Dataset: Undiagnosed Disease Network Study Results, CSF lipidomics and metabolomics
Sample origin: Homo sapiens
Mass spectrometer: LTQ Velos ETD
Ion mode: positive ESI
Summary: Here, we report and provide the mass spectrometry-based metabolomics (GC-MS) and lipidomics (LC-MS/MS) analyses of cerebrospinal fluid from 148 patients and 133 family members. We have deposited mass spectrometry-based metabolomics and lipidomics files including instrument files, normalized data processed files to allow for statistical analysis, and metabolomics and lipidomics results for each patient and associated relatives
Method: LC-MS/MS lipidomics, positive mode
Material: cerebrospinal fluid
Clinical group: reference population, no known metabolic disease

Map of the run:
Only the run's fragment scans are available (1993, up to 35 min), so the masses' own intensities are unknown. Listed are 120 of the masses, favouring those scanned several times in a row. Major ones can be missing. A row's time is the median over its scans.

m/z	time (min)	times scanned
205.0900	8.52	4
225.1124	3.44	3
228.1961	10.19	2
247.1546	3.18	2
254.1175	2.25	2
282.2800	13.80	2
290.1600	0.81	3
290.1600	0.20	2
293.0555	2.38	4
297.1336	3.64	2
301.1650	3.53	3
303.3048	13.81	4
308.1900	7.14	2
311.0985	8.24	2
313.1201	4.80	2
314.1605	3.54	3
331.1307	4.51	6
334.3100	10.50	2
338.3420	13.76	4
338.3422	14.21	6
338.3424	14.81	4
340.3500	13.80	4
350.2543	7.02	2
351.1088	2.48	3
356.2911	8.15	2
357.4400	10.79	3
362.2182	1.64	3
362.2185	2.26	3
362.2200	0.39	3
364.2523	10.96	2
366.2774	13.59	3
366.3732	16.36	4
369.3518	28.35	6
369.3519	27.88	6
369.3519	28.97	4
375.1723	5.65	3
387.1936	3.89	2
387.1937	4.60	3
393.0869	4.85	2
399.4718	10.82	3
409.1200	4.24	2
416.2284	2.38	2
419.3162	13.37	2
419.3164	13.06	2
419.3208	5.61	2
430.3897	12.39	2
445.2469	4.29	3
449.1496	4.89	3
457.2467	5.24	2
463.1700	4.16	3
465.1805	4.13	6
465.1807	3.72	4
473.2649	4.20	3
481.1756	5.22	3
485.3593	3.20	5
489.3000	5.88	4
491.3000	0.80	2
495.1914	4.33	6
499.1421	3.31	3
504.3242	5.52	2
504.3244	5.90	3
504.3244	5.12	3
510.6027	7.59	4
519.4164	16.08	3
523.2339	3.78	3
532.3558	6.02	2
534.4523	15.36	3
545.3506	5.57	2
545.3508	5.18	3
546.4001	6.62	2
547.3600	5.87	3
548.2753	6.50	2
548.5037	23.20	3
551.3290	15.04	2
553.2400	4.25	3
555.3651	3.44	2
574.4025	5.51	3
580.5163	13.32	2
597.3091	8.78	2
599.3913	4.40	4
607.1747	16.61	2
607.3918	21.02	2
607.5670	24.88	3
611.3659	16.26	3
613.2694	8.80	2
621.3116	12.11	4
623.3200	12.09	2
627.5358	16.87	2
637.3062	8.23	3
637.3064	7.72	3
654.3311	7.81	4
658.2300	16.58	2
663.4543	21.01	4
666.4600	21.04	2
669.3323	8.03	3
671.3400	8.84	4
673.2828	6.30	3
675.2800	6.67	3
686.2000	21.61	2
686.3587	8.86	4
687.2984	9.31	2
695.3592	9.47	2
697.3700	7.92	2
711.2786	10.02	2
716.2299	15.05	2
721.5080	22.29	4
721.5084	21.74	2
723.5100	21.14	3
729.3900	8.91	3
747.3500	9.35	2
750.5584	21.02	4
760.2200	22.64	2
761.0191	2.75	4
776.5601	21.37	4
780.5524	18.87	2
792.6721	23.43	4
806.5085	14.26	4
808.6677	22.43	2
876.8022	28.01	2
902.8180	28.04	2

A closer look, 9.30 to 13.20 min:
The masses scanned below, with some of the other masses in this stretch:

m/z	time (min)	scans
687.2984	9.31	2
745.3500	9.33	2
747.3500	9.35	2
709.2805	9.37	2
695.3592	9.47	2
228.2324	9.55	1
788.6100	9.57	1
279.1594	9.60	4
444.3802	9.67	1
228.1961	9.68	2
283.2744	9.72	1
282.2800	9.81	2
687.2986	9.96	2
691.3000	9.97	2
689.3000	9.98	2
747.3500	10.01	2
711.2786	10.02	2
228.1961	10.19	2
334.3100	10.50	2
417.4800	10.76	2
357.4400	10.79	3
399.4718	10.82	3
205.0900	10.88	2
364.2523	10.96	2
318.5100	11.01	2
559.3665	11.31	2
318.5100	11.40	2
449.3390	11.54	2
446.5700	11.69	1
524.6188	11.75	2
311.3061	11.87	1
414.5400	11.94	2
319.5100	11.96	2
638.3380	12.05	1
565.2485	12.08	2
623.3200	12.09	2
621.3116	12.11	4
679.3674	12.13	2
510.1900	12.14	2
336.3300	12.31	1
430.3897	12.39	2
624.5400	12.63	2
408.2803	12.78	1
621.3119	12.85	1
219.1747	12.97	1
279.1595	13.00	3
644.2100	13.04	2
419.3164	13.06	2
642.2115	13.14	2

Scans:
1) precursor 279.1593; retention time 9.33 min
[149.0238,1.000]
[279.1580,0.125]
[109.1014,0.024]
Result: Tentatively Dibutyl phthalate, CCCCOC(=O)c1ccccc1C(=O)OCCCC or a related isomer (C16H22O4, [M+H]+). Estimated probability 0.52. Likely class: Benzene and substituted derivatives.
Annotated peaks: 279.1580 = C16H23O4+ precursor; 149.0238 = C8H5O3+ (loss of C8H18O)

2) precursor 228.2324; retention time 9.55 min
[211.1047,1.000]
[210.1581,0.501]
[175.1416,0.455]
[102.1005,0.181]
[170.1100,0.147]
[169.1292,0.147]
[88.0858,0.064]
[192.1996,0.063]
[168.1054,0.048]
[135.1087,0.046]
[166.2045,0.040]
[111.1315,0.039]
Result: Ion formula probably C14H30NO+. This scan alone may not settle the call.

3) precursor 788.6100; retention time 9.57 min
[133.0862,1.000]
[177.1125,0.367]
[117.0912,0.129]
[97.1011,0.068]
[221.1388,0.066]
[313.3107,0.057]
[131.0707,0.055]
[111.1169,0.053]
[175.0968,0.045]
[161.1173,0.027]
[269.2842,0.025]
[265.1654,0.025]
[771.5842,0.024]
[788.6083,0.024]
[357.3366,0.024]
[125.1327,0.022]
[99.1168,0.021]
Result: Tentatively CCCCCCCCCCCCCCCCOCCOCCOCCOCCOCCOCCOCCOCCOCCOCCOCCOCCO or a related isomer (C40H82O13, [M+NH4]+). Estimated probability 0.58. Likely class: Organooxygen compounds.
Annotated peaks: 788.6083 = C40H86NO13+ precursor; 313.3107 = C20H41O2+; 221.1388 = C10H21O5+; 177.1125 = C8H17O4+; 175.0968 = C8H15O4+; 133.0862 = C6H13O3+; 131.0707 = C6H11O3+; 117.0912 = C6H13O2+; 111.1169 = C8H15+; 97.1011 = C7H13+

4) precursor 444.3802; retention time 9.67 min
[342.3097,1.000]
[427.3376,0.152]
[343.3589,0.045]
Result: Ion formula probably C24H50N3O4+. This scan alone may not settle the call.

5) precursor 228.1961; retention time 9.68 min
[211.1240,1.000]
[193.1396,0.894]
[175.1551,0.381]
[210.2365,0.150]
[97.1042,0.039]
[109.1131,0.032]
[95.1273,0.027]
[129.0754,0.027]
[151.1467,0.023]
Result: Ion formula probably C13H26NO2+. This scan alone may not settle the call. Much of the strong signal is not assigned to this ion.

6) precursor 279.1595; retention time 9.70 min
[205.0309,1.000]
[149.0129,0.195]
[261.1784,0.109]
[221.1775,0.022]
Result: The ion is C16H23O4+. This scan alone may not settle the call. Much of the strong signal is not assigned to this ion.

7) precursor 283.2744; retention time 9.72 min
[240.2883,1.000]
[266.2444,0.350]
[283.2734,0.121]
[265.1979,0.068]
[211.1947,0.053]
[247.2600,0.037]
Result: Ion formula probably C17H35N2O+. This scan alone may not settle the call. Much of the strong signal is not assigned to this ion.

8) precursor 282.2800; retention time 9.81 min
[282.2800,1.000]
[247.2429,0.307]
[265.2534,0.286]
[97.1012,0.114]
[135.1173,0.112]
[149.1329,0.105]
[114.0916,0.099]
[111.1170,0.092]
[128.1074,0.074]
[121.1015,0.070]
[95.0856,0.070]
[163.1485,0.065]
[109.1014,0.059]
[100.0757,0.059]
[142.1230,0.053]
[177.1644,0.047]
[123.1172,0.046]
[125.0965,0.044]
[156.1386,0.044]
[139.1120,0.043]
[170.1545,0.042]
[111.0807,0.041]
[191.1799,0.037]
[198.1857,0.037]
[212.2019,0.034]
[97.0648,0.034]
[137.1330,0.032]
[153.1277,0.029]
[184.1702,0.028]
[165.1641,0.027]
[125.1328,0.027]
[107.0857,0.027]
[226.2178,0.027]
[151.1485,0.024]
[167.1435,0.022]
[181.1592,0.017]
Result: Tentatively the lipid FA 18:1 amide (C18H35NO, [M+H]+). Estimated probability 0.53.
Annotated peaks: 282.2800 = C18H36NO+ precursor; 265.2534 = C18H33O+ (loss of NH3); 247.2429 = C18H31+ (loss of H2O + NH3); 226.2178 = C14H28NO+ (loss of C4H8); 212.2019 = C13H26NO+ (loss of C5H10); 198.1857 = C12H24NO+ (loss of C6H12); 184.1702 = C11H22NO+ (loss of C7H14); 181.1592 = C12H21O+ (loss of C6H15N); 170.1545 = C10H20NO+ (loss of C8H16); 167.1435 = C11H19O+ (loss of C7H17N); 165.1641 = C12H21+ (loss of C6H15NO); 156.1386 = C9H18NO+ (loss of C9H18); 153.1277 = C10H17O+ (loss of C8H19N); 151.1485 = C11H19+ (loss of C7H17NO); 149.1329 = C11H17+; 142.1230 = C8H16NO+ (loss of C10H20); 139.1120 = C9H15O+ (loss of C9H21N); 137.1330 = C10H17+ (loss of C8H19NO); 135.1173 = C10H15+; 128.1074 = C7H14NO+ (loss of C11H22); 125.1328 = C9H17+ (loss of C9H19NO); 125.0965 = C8H13O+ (loss of C10H23N); 123.1172 = C9H15+ (loss of C9H21NO); 121.1015 = C9H13+; 114.0916 = C6H12NO+ (loss of C12H24); 111.1170 = C8H15+ (loss of C10H21NO); 111.0807 = C7H11O+ (loss of C11H25N); 109.1014 = C8H13+ (loss of C10H23NO); 107.0857 = C8H11+; 100.0757 = C5H10NO+ (loss of C13H26); 97.1012 = C7H13+ (loss of C11H23NO); 97.0648 = C6H9O+ (loss of C12H27N); 95.0856 = C7H11+ (loss of C11H25NO)

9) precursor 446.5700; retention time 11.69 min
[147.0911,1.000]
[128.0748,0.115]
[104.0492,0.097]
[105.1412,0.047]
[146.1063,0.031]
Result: Likely siloxane background ion. This scan alone may not settle the call. Estimated probability 0.93.

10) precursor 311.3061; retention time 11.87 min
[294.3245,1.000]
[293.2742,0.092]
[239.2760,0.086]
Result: Ion formula probably C19H39N2O+. This scan alone may not settle the call. Much of the strong signal is not assigned to this ion.

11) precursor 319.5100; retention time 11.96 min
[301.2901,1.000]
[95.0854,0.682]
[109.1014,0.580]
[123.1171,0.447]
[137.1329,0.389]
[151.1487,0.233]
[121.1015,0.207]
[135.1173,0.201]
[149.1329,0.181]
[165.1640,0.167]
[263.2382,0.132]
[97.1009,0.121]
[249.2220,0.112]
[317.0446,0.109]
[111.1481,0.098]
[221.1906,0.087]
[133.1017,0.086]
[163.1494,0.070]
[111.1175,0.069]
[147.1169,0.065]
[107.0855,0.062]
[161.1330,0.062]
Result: Low-mass fragments fit 111.1175 C8H15+, 109.1014 C8H13+, 107.0855 C8H11+, 97.1009 C7H13+, 95.0854 C7H11+. Formula: undetermined. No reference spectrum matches.

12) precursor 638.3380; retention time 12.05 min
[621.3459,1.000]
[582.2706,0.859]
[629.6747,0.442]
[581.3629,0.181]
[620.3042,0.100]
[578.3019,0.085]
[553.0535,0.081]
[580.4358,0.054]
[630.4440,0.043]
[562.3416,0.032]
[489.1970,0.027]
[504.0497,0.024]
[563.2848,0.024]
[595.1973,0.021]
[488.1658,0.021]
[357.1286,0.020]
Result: Ion formula probably C33H54NO7P2+. Another ion of the same compound would help confirm this.

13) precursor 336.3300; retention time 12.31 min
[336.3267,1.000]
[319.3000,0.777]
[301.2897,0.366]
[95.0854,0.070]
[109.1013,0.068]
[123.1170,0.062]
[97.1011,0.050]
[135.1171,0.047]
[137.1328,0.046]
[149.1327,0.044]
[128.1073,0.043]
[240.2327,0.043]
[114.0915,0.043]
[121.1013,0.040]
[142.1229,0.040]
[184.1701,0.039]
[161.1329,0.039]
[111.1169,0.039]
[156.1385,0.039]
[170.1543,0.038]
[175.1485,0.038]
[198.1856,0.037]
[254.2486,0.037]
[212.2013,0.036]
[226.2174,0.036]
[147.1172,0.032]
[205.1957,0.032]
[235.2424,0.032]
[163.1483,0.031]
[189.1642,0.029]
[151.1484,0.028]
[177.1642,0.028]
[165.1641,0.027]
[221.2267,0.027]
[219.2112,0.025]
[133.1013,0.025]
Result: Low-mass fragments fit 135.1171 C10H15+, 128.1073 C7H14NO+, 123.1170 C9H15+, 121.1013 C9H13+, 114.0915 C6H12NO+, 111.1169 C8H15+, 109.1013 C8H13+, 97.1011 C7H13+, 95.0854 C7H11+. Formula: undetermined. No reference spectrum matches.

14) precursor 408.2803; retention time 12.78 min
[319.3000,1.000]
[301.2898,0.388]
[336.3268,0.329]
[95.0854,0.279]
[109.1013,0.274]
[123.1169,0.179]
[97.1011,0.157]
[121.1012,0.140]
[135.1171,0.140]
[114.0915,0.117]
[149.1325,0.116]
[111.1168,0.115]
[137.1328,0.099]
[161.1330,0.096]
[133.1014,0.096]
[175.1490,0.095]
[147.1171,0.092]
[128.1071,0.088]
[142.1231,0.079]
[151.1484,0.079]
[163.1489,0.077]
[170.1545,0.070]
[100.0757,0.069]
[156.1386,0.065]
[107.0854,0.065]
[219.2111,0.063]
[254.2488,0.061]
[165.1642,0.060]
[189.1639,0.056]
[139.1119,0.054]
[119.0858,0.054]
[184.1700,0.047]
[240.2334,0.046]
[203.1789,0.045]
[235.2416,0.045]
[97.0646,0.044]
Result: Low-mass fragments fit 170.1545 C10H20NO+, 165.1642 C12H21+, 163.1489 C12H19+, 161.1330 C12H17+, 156.1386 C9H18NO+, 151.1484 C11H19+, 149.1325 C11H17+, 147.1171 C11H15+, 142.1231 C8H16NO+, 139.1119 C9H15O+, 137.1328 C10H17+, 135.1171 C10H15+, 133.1014 C10H13+, 128.1071 C7H14NO+, 123.1169 C9H15+, 121.1012 C9H13+, 119.0858 C9H11+, 114.0915 C6H12NO+, 111.1168 C8H15+, 109.1013 C8H13+, 107.0854 C8H11+, 100.0757 C5H10NO+, 97.1011 C7H13+, 95.0854 C7H11+. Formula: undetermined. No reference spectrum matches.

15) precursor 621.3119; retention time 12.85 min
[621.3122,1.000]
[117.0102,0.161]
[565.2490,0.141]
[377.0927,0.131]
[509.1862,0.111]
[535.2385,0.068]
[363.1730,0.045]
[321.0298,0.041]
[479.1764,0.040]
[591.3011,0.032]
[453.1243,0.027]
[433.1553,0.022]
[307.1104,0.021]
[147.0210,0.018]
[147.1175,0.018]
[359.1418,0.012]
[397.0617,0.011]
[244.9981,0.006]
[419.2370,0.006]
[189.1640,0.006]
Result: C33H51O7P2+; most likely C33H50O7P2 as [M+H]+. No structure assigned. This scan alone may not settle the call. Estimated probability 0.87.
Annotated peaks: 621.3122 = C33H51O7P2+ precursor; 591.3011 = C32H49O6P2+ (loss of CH2O); 565.2490 = C29H43O7P2+ (loss of C4H8); 535.2385 = C28H41O6P2+ (loss of C5H10O); 509.1862 = C25H35O7P2+ (loss of C8H16); 479.1764 = C24H33O6P2+ (loss of C9H18O); 453.1243 = C21H27O7P2+ (loss of C12H24); 433.1553 = C19H31O7P2+ (loss of C14H20); 397.0617 = C17H19O7P2+; 377.0927 = C15H23O7P2+; 363.1730 = C20H28O4P+; 359.1418 = C20H24O4P+; 321.0298 = C11H15O7P2+; 307.1104 = C16H20O4P+; 147.1175 = C11H15+; 147.0210 = C5H8O3P+
Chance of each structure for C33H50O7P2 [M+H]+: CC(C)(C)c1ccc(OP2OCC3(CO2)COP(=O)(Oc2ccc(C(C)(C)C)cc2C(C)(C)C)OC3)c(C(C)(C)C)c1 0.29; CC(C)(C)c1ccc(OP2(=O)OCC3(CO2)COP(=O)(c2ccc(C(C)(C)C)cc2C(C)(C)C)OC3)c(C(C)(C)C)c1 (in silico) 0.03; something else 0.68

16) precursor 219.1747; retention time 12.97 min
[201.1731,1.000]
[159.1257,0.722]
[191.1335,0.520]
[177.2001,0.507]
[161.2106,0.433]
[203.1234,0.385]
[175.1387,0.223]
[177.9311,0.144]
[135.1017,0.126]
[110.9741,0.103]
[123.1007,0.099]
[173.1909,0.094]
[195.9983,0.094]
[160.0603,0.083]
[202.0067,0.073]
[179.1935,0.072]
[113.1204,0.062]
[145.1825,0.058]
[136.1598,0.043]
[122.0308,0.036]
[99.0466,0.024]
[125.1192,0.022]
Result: Formula: undetermined. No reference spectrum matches.

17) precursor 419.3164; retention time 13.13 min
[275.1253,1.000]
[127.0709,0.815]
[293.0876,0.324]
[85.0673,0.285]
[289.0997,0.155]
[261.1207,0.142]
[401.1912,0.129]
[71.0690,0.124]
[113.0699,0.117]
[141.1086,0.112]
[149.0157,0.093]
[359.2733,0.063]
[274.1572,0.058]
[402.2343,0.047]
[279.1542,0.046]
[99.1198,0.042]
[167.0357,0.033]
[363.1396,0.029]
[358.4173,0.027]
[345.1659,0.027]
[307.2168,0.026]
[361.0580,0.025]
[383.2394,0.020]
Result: Ion formula probably C26H43O4+. This scan alone may not settle the call. Much of the strong signal is not assigned to this ion.

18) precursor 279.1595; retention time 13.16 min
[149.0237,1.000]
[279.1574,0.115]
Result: C16H23O4+; most likely C16H22O4 as [M+H]+. No structure assigned. Estimated probability 0.78. Likely class: Benzene and substituted derivatives.
Annotated peaks: 279.1574 = C16H23O4+ precursor; 149.0237 = C8H5O3+ (loss of C8H18O)
Chance of each structure for C16H22O4 [M+H]+: Dibutyl phthalate, CCCCOC(=O)c1ccccc1C(=O)OCCCC 0.30; Diisobutyl phthalate, CC(C)COC(=O)c1ccccc1C(=O)OCC(C)C 0.07; Octyl hydrogen phthalate, CCCCCCCCOC(=O)c1ccccc1C(=O)O 0.07; something else 0.56

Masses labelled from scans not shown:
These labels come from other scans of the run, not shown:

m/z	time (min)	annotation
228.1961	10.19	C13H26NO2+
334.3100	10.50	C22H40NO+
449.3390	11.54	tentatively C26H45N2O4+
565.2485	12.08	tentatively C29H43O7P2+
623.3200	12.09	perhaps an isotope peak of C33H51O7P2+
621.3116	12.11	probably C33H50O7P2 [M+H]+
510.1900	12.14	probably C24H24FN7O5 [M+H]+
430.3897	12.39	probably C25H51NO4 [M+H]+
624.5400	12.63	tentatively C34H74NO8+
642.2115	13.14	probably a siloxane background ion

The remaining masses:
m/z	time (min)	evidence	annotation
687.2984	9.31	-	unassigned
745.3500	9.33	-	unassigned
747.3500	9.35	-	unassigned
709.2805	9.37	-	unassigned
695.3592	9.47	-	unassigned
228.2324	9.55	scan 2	tentatively C14H30NO+
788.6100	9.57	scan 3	tentatively CCCCCCCCCCCCCCCCOCCOCCOCCOCCOCCOCCOCCOCCOCCOCCOCCOCCO or an isomer, C40H82O13 [M+NH4]+, usually a lab contaminant
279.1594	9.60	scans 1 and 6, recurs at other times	tentatively Dibutyl phthalate or an isomer, C16H22O4 [M+H]+, usually a lab contaminant (perhaps background, or a peak's tail)
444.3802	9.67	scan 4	tentatively C24H50N3O4+
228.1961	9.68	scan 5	tentatively C13H26NO2+ (the spectrum may be mixed)
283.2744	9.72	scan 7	tentatively C17H35N2O+ (the spectrum may be mixed)
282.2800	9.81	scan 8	tentatively FA 18:1 amide, C18H35NO [M+H]+, usually a lab contaminant
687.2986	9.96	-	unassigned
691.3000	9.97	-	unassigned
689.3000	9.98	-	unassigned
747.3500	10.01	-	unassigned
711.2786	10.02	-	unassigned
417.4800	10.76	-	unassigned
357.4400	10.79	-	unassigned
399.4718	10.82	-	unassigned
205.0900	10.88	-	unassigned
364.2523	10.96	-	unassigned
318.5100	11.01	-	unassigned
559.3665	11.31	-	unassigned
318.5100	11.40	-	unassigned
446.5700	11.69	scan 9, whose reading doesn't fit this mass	unassigned
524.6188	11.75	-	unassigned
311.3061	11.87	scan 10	tentatively C19H39N2O+ (the spectrum may be mixed)
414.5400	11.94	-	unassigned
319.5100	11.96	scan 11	unassigned
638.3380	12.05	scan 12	tentatively C33H54NO7P2+
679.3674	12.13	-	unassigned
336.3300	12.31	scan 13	unassigned
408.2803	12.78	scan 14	unassigned
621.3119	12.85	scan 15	probably C33H50O7P2 [M+H]+
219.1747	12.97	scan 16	unassigned
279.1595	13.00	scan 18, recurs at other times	probably C16H22O4 [M+H]+ (perhaps background, or a peak's tail)
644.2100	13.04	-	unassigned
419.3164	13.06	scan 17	tentatively C26H43O4+ (the spectrum may be mixed)